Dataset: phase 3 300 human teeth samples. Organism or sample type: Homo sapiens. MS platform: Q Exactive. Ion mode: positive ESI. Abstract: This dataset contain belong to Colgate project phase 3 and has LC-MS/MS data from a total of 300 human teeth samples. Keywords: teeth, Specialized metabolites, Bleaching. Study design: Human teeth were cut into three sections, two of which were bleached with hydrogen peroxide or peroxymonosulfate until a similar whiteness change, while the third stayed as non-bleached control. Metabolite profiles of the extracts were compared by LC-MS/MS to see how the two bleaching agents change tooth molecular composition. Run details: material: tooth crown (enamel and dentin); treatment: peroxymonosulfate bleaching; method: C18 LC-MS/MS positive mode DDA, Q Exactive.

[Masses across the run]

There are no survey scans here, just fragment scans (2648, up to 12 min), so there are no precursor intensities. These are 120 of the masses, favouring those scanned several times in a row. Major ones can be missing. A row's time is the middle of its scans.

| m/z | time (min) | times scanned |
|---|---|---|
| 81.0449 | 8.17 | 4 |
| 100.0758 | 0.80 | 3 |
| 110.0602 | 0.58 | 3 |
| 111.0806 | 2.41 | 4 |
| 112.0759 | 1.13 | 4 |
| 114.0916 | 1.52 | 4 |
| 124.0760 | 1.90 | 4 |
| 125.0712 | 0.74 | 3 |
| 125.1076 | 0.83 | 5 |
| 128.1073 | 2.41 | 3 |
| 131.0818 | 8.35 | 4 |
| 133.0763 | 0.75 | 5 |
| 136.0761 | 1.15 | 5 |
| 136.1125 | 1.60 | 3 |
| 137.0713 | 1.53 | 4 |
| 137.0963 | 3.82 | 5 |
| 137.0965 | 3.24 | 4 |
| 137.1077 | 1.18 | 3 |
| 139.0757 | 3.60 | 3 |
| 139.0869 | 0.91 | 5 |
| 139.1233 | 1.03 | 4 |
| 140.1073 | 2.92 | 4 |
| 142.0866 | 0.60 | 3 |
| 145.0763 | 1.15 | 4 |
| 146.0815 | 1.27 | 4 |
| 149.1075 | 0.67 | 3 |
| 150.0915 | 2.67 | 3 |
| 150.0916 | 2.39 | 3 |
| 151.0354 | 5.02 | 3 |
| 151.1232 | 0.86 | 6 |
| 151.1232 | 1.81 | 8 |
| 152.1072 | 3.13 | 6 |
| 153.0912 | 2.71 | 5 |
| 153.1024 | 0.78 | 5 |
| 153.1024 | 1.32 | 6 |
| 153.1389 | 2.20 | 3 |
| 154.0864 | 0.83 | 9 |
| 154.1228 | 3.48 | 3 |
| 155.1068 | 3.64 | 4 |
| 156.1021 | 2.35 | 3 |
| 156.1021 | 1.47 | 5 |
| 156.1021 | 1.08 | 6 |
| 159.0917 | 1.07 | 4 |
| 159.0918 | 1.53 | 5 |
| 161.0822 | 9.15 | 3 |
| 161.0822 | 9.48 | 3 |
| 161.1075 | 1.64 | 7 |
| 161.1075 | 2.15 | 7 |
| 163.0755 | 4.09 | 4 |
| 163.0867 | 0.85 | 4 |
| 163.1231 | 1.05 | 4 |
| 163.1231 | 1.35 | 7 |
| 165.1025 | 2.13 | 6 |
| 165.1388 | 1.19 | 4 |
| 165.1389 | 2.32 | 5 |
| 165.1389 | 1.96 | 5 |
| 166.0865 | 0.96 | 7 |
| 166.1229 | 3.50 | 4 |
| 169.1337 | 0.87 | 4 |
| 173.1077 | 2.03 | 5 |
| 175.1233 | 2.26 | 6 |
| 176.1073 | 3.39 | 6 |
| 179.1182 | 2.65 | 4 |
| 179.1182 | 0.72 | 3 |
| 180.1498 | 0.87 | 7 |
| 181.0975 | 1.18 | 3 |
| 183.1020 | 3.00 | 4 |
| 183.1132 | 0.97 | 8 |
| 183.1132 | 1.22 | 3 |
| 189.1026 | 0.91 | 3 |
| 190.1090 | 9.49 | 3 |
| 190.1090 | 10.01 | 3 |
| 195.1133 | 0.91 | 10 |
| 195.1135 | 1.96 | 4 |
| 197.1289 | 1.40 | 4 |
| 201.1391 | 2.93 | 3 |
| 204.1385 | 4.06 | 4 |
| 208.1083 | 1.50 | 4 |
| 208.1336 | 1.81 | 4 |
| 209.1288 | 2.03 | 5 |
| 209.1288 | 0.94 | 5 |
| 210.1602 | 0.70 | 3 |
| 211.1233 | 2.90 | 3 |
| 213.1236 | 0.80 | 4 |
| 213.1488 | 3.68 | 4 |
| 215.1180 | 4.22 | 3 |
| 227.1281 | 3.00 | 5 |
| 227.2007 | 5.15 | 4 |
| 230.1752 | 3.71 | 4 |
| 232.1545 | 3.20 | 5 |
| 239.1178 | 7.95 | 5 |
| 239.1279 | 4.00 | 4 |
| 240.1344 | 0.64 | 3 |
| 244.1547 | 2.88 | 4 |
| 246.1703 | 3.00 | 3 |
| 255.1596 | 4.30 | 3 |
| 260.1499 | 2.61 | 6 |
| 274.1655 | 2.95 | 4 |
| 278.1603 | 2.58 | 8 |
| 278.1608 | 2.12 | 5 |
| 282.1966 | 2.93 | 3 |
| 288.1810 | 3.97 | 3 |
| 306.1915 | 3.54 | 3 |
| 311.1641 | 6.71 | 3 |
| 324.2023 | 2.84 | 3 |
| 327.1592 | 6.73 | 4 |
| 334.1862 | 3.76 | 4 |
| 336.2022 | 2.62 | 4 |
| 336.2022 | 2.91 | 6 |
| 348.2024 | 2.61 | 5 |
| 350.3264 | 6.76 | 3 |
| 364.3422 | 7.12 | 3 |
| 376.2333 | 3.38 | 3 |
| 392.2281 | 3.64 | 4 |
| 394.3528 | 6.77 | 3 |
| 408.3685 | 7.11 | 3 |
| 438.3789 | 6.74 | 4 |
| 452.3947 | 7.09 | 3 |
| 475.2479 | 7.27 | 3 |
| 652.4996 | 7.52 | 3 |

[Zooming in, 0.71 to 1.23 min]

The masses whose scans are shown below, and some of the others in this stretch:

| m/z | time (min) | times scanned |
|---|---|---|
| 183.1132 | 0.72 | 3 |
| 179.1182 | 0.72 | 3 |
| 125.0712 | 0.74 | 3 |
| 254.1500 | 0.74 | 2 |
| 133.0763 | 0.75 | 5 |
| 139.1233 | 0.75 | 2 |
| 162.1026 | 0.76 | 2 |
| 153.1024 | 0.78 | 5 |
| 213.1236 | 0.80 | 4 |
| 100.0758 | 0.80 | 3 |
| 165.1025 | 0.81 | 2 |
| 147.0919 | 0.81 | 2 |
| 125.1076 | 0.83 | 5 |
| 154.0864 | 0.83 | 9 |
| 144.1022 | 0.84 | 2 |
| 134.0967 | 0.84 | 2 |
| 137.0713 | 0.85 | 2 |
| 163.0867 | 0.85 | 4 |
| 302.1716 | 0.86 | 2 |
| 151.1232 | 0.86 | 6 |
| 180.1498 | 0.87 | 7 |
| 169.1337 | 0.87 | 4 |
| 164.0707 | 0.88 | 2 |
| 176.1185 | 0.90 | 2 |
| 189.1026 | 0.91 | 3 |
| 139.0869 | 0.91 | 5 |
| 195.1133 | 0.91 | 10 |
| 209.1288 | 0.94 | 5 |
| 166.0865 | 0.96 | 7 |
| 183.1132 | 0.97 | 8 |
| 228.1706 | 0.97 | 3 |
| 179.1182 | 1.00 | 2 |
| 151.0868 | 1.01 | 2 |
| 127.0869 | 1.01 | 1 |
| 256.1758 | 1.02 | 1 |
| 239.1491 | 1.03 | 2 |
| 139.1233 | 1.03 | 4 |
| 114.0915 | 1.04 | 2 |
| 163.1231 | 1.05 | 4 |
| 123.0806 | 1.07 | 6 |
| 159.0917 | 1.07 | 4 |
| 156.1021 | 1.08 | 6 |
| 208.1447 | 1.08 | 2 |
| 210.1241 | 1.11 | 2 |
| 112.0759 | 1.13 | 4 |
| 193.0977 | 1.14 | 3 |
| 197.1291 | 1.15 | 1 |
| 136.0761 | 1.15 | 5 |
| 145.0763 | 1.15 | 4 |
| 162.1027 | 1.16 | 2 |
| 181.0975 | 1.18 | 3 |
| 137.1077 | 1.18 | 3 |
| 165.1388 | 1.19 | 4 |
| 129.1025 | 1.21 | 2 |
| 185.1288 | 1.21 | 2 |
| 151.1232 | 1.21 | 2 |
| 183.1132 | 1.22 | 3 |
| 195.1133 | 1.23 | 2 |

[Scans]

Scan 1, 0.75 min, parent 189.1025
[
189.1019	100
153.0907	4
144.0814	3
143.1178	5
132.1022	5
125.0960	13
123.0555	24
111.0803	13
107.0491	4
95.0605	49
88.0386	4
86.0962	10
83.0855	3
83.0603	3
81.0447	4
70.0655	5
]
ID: Best ion formula, uncertain: C11H13N2O+.
Peaks:
189.1019 precursor
144.0814 C10H10N+ (loss of CH3NO)
123.0555 C6H7N2O+ (loss of C5H6)
111.0803 C7H11O+ (loss of C4H2N2)
107.0491 C7H7O+ (loss of C4H6N2)
95.0605 C5H7N2+ (loss of C6H6O)
83.0603 C4H7N2+
81.0447 C4H5N2+
70.0655 C4H8N+

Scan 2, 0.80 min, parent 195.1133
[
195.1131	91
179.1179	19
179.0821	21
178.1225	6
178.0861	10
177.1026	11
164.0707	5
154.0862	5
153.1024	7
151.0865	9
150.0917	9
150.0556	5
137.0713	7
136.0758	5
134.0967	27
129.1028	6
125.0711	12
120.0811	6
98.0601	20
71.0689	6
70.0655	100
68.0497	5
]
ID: Composition C10H15N2O2+; not identified further.
Peaks:
195.1131 precursor
179.0821 C9H11N2O2+ (loss of CH4)
178.0861 C10H12NO2+ (loss of NH3)
177.1026 C10H13N2O+ (loss of H2O)
164.0707 C9H10NO2+ (loss of CH5N)
154.0862 C8H12NO2+ (loss of C2H3N)
153.1024 C8H13N2O+ (loss of C2H2O)
151.0865 C8H11N2O+ (loss of C2H4O)
150.0917 C9H12NO+ (loss of CH3NO)
150.0556 C8H8NO2+ (loss of C2H7N)
137.0713 C7H9N2O+ (loss of C3H6O)
136.0758 C8H10NO+ (loss of C2H5NO)
134.0967 C9H12N+ (loss of CH3NO2)
129.1028 C6H13N2O+ (loss of C4H2O)
125.0711 C6H9N2O+ (loss of C4H6O)
120.0811 C8H10N+ (loss of C2H5NO2)
98.0601 C5H8NO+ (loss of C5H7NO)
70.0655 C4H8N+
68.0497 C4H6N+

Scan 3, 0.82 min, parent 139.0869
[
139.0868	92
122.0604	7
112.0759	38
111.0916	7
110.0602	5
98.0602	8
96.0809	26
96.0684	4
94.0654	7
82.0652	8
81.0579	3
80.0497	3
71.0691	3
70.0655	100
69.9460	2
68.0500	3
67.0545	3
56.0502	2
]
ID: Composition C7H11N2O+; not identified further.
Peaks:
139.0868 precursor
122.0604 C7H8NO+ (loss of NH3)
112.0759 C6H10NO+ (loss of HCN)
111.0916 C6H11N2+ (loss of CO)
110.0602 C6H8NO+ (loss of CH3N)
98.0602 C5H8NO+ (loss of C2H3N)
96.0809 C6H10N+ (loss of HNCO)
94.0654 C6H8N+ (loss of CH3NO)
82.0652 C5H8N+ (loss of C2H3NO)
70.0655 C4H8N+ (loss of C3H3NO)

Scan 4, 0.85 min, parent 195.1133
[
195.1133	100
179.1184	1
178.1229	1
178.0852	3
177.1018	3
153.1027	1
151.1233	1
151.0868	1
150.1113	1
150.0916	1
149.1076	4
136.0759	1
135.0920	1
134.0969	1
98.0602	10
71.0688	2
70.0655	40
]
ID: Composition C10H15N2O2+; not identified further.
Peaks:
195.1133 precursor
177.1018 C10H13N2O+ (loss of H2O)
149.1076 C9H13N2+ (loss of CH2O2)
98.0602 C5H8NO+ (loss of C5H7NO)
70.0655 C4H8N+

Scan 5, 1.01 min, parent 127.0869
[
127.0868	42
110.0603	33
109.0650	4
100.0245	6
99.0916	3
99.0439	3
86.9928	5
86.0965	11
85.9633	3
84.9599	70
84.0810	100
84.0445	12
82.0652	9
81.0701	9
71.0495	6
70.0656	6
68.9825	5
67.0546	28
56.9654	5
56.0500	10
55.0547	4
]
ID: Composition C6H11N2O+; not identified further.
Peaks:
127.0868 precursor
110.0603 C6H8NO+ (loss of NH3)
84.0810 C5H10N+ (loss of HNCO)
84.0445 C4H6NO+ (loss of C2H5N)
82.0652 C5H8N+ (loss of CH3NO)
71.0495 C4H7O+ (loss of C2H4N2)
70.0656 C4H8N+ (loss of C2H3NO)
67.0546 C5H7+ (loss of CH4N2O)
56.0500 C3H6N+ (loss of C3H5NO)

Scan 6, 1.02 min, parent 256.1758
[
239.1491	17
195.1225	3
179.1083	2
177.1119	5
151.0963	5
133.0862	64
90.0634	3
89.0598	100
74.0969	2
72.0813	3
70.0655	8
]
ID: [M+NH4]+ of C10H22O6, probably pentaethylene glycol, OCCOCCOCCOCCOCCO. Class: Organooxygen compounds.
Peaks:
239.1491 C10H23O6+ (loss of NH3)
177.1119 C8H17O4+ (piece *CCOCCOCCOCCO)
151.0963 C6H15O4+ (piece *OCCOCCOCCO)
133.0862 C6H13O3+ (piece *CCOCCOCCO)
89.0598 C4H9O2+ (piece *CCOCCO)
Possible structures for C10H22O6 [M+NH4]+ (probability):
pentaethylene glycol, OCCOCCOCCOCCOCCO, p=0.90
none of these, p=0.10

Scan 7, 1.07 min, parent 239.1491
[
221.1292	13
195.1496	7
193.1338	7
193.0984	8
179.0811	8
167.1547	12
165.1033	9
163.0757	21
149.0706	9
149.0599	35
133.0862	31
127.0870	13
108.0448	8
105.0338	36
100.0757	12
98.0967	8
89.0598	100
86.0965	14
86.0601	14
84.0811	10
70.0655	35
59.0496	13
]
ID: Appears at about the same time as scan 6, and together they fit one molecule, C10H22O6, as [M+NH4]+ there and [M+H]+ here. From this scan alone: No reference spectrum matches. Formula: undetermined. Fragments with one fitting formula: 167.1547 C10H19N2+, 133.0862 C6H13O3+, 127.0870 C6H11N2O+, 108.0448 C6H6NO+, 100.0757 C5H10NO+, 98.0967 C6H12N+, 89.0598 C4H9O2+, 86.0965 C5H12N+, 86.0601 C4H8NO+, 84.0811 C5H10N+, 70.0655 C4H8N+, 59.0496 C3H7O+.

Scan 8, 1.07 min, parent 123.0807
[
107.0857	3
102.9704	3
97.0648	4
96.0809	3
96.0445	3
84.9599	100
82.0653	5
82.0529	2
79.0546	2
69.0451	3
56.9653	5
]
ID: Best ion formula, uncertain: C8H11O+. A better scan would help confirm this. Much of the strong signal is not assigned to this ion.

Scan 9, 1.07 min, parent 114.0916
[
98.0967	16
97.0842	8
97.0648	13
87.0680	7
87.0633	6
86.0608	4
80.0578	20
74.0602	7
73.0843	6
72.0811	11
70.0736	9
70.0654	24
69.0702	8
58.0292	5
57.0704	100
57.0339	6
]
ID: Likely formula C6H11NO ([M+H]+, ion C6H12NO+).
Peaks:
97.0648 C6H9O+ (loss of NH3)
74.0602 C3H8NO+ (loss of C3H4)
72.0811 C4H10N+ (loss of C2H2O)
70.0654 C4H8N+ (loss of C2H4O)
69.0702 C5H9+ (loss of CH3NO)
58.0292 C2H4NO+ (loss of C4H8)
57.0704 C4H9+ (loss of C2H3NO)
57.0339 C3H5O+ (loss of C3H7N)

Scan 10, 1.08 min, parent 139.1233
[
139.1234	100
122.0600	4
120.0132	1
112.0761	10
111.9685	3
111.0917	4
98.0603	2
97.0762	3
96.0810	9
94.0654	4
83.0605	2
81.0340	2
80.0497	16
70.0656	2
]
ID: Best ion formula, uncertain: C8H15N2+.
Peaks:
139.1234 precursor
111.0917 C6H11N2+ (loss of C2H4)
97.0762 C5H9N2+ (loss of C3H6)
96.0810 C6H10N+ (loss of C2H5N)
94.0654 C6H8N+ (loss of C2H7N)
83.0605 C4H7N2+ (loss of C4H8)
80.0497 C5H6N+ (loss of C3H9N)
70.0656 C4H8N+ (loss of C4H7N)

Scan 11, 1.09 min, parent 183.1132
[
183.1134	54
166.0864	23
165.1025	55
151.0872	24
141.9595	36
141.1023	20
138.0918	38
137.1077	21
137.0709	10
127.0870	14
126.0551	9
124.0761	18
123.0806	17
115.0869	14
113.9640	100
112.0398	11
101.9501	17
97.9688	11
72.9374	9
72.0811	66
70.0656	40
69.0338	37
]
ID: Composition C9H15N2O2+; not identified further.
Peaks:
183.1134 precursor
166.0864 C9H12NO2+ (loss of NH3)
165.1025 C9H13N2O+ (loss of H2O)
151.0872 C8H11N2O+ (loss of CH4O)
141.1023 C7H13N2O+ (loss of C2H2O)
138.0918 C8H12NO+ (loss of CH3NO)
137.1077 C8H13N2+ (loss of CH2O2)
137.0709 C7H9N2O+ (loss of C2H6O)
127.0870 C6H11N2O+ (loss of C3H4O)
126.0551 C6H8NO2+ (loss of C3H7N)
124.0761 C7H10NO+ (loss of C2H5NO)
115.0869 C5H11N2O+ (loss of C4H4O)
112.0398 C5H6NO2+ (loss of C4H9N)
72.0811 C4H10N+
70.0656 C4H8N+
69.0338 C4H5O+

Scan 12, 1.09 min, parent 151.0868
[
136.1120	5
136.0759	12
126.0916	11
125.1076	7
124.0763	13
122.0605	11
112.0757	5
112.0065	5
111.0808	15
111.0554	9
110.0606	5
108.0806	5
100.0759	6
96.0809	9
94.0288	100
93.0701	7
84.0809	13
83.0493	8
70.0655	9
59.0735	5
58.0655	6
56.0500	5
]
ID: Likely formula C8H10N2O ([M+H]+, ion C8H11N2O+).
Peaks:
124.0763 C7H10NO+ (loss of HCN)
122.0605 C7H8NO+ (loss of CH3N)
112.0757 C6H10NO+ (loss of C2HN)
111.0808 C7H11O+ (loss of CN2)
111.0554 C5H7N2O+ (loss of C3H4)
110.0606 C6H8NO+ (loss of C2H3N)
108.0806 C7H10N+ (loss of HNCO)
96.0809 C6H10N+ (loss of C2HNO)
94.0288 C5H4NO+ (loss of C3H7N)
93.0701 C7H9+ (loss of CH2N2O)
84.0809 C5H10N+ (loss of C3HNO)
83.0493 C5H7O+ (loss of C3H4N2)
70.0655 C4H8N+ (loss of C4H3NO)
58.0655 C3H8N+ (loss of C5H3NO)
56.0500 C3H6N+ (loss of C5H5NO)

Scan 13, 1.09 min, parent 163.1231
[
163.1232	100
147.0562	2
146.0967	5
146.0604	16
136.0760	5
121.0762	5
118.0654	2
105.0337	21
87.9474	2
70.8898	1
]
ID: Composition C10H15N2+; not identified further.

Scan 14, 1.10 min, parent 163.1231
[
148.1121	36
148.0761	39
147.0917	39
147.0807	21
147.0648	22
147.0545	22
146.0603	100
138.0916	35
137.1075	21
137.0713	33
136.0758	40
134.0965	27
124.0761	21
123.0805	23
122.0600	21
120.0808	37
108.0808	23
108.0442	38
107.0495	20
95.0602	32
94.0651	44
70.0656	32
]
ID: Composition C10H15N2+; not identified further. Much of the strong signal is not assigned to this ion.

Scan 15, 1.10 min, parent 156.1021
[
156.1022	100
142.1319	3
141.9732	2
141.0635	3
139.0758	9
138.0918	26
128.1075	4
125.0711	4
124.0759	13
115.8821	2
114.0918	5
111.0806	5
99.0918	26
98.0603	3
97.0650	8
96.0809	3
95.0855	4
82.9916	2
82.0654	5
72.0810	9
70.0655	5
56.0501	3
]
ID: Likely formula C8H13NO2 ([M+H]+, ion C8H14NO2+).
Peaks:
156.1022 precursor
139.0758 C8H11O2+ (loss of NH3)
138.0918 C8H12NO+ (loss of H2O)
128.1075 C7H14NO+ (loss of CO)
124.0759 C7H10NO+ (loss of CH4O)
114.0918 C6H12NO+ (loss of C2H2O)
111.0806 C7H11O+ (loss of CH3NO)
98.0603 C5H8NO+ (loss of C3H6O)
97.0650 C6H9O+ (loss of C2H5NO)
96.0809 C6H10N+ (loss of C2H4O2)
95.0855 C7H11+ (loss of CH3NO2)
82.0654 C5H8N+ (loss of C3H6O2)
72.0810 C4H10N+ (loss of C4H4O2)
70.0655 C4H8N+ (loss of C4H6O2)
56.0501 C3H6N+

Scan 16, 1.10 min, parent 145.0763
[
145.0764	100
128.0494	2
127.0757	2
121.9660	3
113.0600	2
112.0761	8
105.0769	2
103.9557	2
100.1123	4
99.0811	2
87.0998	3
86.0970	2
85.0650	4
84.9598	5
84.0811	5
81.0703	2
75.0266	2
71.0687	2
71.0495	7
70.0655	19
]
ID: Composition C9H9N2+; not identified further.

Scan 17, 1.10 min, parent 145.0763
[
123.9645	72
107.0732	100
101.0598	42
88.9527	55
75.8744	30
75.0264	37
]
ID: Best ion formula, uncertain: C9H9N2+. A better scan would help confirm this. Much of the strong signal is not assigned to this ion.

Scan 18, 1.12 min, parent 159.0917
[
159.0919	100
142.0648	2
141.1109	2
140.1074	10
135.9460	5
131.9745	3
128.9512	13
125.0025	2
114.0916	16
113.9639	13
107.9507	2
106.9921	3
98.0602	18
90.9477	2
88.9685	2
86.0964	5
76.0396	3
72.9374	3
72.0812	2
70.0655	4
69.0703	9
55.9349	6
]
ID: Best ion formula, uncertain: C10H11N2+. A better scan would help confirm this.

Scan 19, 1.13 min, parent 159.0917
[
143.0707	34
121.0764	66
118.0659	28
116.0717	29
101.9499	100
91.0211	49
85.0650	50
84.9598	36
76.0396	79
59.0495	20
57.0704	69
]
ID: Composition C10H11N2+; not identified further. A better scan would help confirm this. Much of the strong signal is not assigned to this ion.

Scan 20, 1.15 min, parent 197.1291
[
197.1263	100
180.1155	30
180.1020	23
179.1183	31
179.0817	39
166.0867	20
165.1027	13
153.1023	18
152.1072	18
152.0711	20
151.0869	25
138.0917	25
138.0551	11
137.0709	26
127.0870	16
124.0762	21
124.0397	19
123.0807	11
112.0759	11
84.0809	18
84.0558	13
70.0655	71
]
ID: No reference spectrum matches. Formula: undetermined. Losses from the precursor: NH3 to 180.1020, H2O to 179.1183, C2H7N to 152.0711, C2H6O to 151.0869. Fragments with one fitting formula: 166.0867 C9H12NO2+, 165.1027 C9H13N2O+, 153.1023 C8H13N2O+, 152.1072 C9H14NO+, 152.0711 C8H10NO2+, 151.0869 C8H11N2O+, 138.0917 C8H12NO+, 138.0551 C7H8NO2+, 137.0709 C7H9N2O+, 127.0870 C6H11N2O+, 124.0762 C7H10NO+, 124.0397 C6H6NO2+, 112.0759 C6H10NO+, 84.0809 C5H10N+, 70.0655 C4H8N+.

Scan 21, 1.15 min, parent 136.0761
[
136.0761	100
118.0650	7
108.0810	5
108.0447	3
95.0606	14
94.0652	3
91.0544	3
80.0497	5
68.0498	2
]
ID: Composition C8H10NO+; not identified further.
Peaks:
136.0761 precursor
118.0650 C8H8N+ (loss of H2O)
108.0810 C7H10N+ (loss of CO)
108.0447 C6H6NO+ (loss of C2H4)
94.0652 C6H8N+ (loss of C2H2O)
91.0544 C7H7+ (loss of CH3NO)
80.0497 C5H6N+ (loss of C3H4O)
68.0498 C4H6N+ (loss of C4H4O)

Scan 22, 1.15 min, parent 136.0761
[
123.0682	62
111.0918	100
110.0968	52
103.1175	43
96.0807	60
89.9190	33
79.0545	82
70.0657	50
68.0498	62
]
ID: Composition C8H10NO+; not identified further. A better scan would help confirm this.
Peaks:
79.0545 C6H7+ (loss of C2H3NO)
70.0657 C4H8N+ (loss of C4H2O)
68.0498 C4H6N+ (loss of C4H4O)

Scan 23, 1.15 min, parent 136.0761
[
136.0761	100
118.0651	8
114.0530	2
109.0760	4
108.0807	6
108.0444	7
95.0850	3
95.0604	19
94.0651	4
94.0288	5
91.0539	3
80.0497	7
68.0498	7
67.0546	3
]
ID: Composition C8H10NO+; not identified further.
Peaks:
136.0761 precursor
118.0651 C8H8N+ (loss of H2O)
108.0807 C7H10N+ (loss of CO)
108.0444 C6H6NO+ (loss of C2H4)
94.0651 C6H8N+ (loss of C2H2O)
94.0288 C5H4NO+ (loss of C3H6)
91.0539 C7H7+ (loss of CH3NO)
80.0497 C5H6N+ (loss of C3H4O)
68.0498 C4H6N+ (loss of C4H4O)
67.0546 C5H7+ (loss of C3H3NO)

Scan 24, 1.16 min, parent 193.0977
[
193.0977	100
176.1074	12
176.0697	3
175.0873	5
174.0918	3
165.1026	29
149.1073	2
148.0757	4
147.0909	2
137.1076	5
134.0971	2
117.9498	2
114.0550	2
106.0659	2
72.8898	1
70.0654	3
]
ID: Best ion formula, uncertain: C10H13N2O2+.
Peaks:
193.0977 precursor
175.0873 C10H11N2O+ (loss of H2O)
165.1026 C9H13N2O+ (loss of CO)
149.1073 C9H13N2+ (loss of CO2)
148.0757 C9H10NO+ (loss of CH3NO)
137.1076 C8H13N2+ (loss of C2O2)
134.0971 C9H12N+ (loss of CHNO2)
114.0550 C5H8NO2+ (loss of C5H5N)
106.0659 C7H8N+ (loss of C3H5NO2)
70.0654 C4H8N+
Possible structures (probability):
O=C1C2CCCN2C(=O)C2=CCCN12 as [M+H]+ (in silico), p=0.13
Pelopurin A, O=C1C2CCCN2C(=O)C2(O)CCCN12 as [M+H-H2O]+, p=0.04
none of these, p=0.83

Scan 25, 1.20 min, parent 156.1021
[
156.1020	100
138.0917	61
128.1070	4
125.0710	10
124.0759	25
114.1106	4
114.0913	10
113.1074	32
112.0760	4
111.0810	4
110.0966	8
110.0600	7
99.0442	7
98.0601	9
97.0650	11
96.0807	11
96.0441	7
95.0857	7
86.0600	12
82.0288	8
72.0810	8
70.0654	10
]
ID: Likely formula C8H13NO2 ([M+H]+, ion C8H14NO2+).
Peaks:
156.1020 precursor
138.0917 C8H12NO+ (loss of H2O)
128.1070 C7H14NO+ (loss of CO)
124.0759 C7H10NO+ (loss of CH4O)
114.0913 C6H12NO+ (loss of C2H2O)
112.0760 C6H10NO+ (loss of C2H4O)
111.0810 C7H11O+ (loss of CH3NO)
110.0966 C7H12N+ (loss of CH2O2)
110.0600 C6H8NO+ (loss of C2H6O)
99.0442 C5H7O2+ (loss of C3H7N)
98.0601 C5H8NO+ (loss of C3H6O)
97.0650 C6H9O+ (loss of C2H5NO)
96.0807 C6H10N+ (loss of C2H4O2)
96.0441 C5H6NO+ (loss of C3H8O)
95.0857 C7H11+ (loss of CH3NO2)
86.0600 C4H8NO+ (loss of C4H6O)
82.0288 C4H4NO+ (loss of C4H10O)
72.0810 C4H10N+ (loss of C4H4O2)
70.0654 C4H8N+ (loss of C4H6O2)

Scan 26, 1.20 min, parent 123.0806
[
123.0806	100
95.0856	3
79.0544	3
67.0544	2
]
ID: Likely formula C8H10O ([M+H]+, ion C8H11O+).
Peaks:
95.0856 C7H11+ (loss of CO)
79.0544 C6H7+ (loss of C2H4O)
67.0544 C5H7+ (loss of C3H4O)
Possible structures for C8H10O [M+H]+ (probability):
2-Phenylethanol, OCCc1ccccc1, p=0.15
2,6-Xylenol, Cc1cccc(C)c1O, p=0.06
2,3-dimethylphenol, Cc1cccc(O)c1C, p=0.04
2,4-dimethylphenol, Cc1ccc(O)c(C)c1, p=0.04
2-Ethylphenol, CCc1ccccc1O, p=0.03
none of these, p=0.68

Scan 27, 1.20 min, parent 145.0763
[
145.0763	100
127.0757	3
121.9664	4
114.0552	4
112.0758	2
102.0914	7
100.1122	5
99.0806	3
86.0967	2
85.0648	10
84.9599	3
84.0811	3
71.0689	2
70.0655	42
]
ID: Composition C9H9N2+; not identified further.

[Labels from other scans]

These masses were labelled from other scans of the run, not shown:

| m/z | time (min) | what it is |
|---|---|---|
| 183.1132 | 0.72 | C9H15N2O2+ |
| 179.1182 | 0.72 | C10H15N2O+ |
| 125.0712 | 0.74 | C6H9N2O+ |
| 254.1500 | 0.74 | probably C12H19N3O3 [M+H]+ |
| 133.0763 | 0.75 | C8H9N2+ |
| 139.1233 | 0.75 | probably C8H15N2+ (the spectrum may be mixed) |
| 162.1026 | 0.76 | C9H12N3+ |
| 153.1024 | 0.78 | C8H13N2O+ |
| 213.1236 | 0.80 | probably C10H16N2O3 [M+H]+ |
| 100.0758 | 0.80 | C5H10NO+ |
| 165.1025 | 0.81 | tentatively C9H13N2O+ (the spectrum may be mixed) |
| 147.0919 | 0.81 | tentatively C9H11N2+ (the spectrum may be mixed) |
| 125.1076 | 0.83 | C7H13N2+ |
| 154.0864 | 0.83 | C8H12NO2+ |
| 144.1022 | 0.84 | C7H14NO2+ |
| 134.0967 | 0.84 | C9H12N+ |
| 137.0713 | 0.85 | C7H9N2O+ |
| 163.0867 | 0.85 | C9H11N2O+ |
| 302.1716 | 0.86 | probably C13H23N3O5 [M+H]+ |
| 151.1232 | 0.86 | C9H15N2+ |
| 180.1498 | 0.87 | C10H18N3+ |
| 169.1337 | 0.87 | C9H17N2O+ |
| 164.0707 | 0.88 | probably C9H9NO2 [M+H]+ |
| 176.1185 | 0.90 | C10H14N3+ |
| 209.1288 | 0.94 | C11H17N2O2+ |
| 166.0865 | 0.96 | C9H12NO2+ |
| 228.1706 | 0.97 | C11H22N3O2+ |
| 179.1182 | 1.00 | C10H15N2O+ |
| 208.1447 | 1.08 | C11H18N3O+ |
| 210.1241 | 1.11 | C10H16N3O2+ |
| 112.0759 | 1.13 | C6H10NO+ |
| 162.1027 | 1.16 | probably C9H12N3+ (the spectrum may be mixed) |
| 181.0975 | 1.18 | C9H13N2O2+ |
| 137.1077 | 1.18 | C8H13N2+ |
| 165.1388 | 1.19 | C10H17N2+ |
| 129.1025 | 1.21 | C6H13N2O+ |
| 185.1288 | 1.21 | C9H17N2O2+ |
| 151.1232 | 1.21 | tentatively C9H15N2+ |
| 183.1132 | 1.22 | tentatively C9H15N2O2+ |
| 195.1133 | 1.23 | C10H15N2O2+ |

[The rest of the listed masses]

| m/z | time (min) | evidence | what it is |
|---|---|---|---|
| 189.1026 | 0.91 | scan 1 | tentatively C11H13N2O+ |
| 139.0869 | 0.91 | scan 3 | C7H11N2O+ |
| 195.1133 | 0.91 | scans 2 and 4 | C10H15N2O2+ |
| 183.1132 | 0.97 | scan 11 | C9H15N2O2+ |
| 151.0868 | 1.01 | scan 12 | probably C8H10N2O [M+H]+ |
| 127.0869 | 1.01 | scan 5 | C6H11N2O+ |
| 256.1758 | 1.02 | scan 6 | likely pentaethylene glycol, C10H22O6 [M+NH4]+, usually a lab contaminant |
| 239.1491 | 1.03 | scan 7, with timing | probably [M+H]+ of the molecule that gives 256.1758 (likely pentaethylene glycol), usually a lab contaminant |
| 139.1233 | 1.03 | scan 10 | tentatively C8H15N2+ |
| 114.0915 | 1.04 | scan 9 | probably C6H11NO [M+H]+ |
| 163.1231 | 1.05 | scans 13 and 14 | probably C10H15N2+ |
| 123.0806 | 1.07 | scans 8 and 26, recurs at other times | probably C8H10O [M+H]+ (perhaps background, or a peak's tail) |
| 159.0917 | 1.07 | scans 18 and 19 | tentatively C10H11N2+ |
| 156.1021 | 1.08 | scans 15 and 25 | probably C8H13NO2 [M+H]+ |
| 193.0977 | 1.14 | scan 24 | tentatively C10H13N2O2+ |
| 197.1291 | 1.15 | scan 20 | unknown |
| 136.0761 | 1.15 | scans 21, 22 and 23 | C8H10NO+ |
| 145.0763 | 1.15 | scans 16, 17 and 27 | probably C9H9N2+ |

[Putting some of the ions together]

- At 1.02 min, 2 masses probably come from one molecule, likely pentaethylene glycol (C10H22O6), usually a lab contaminant: 256.1758 [M+NH4]+ and 239.1491 [M+H]+.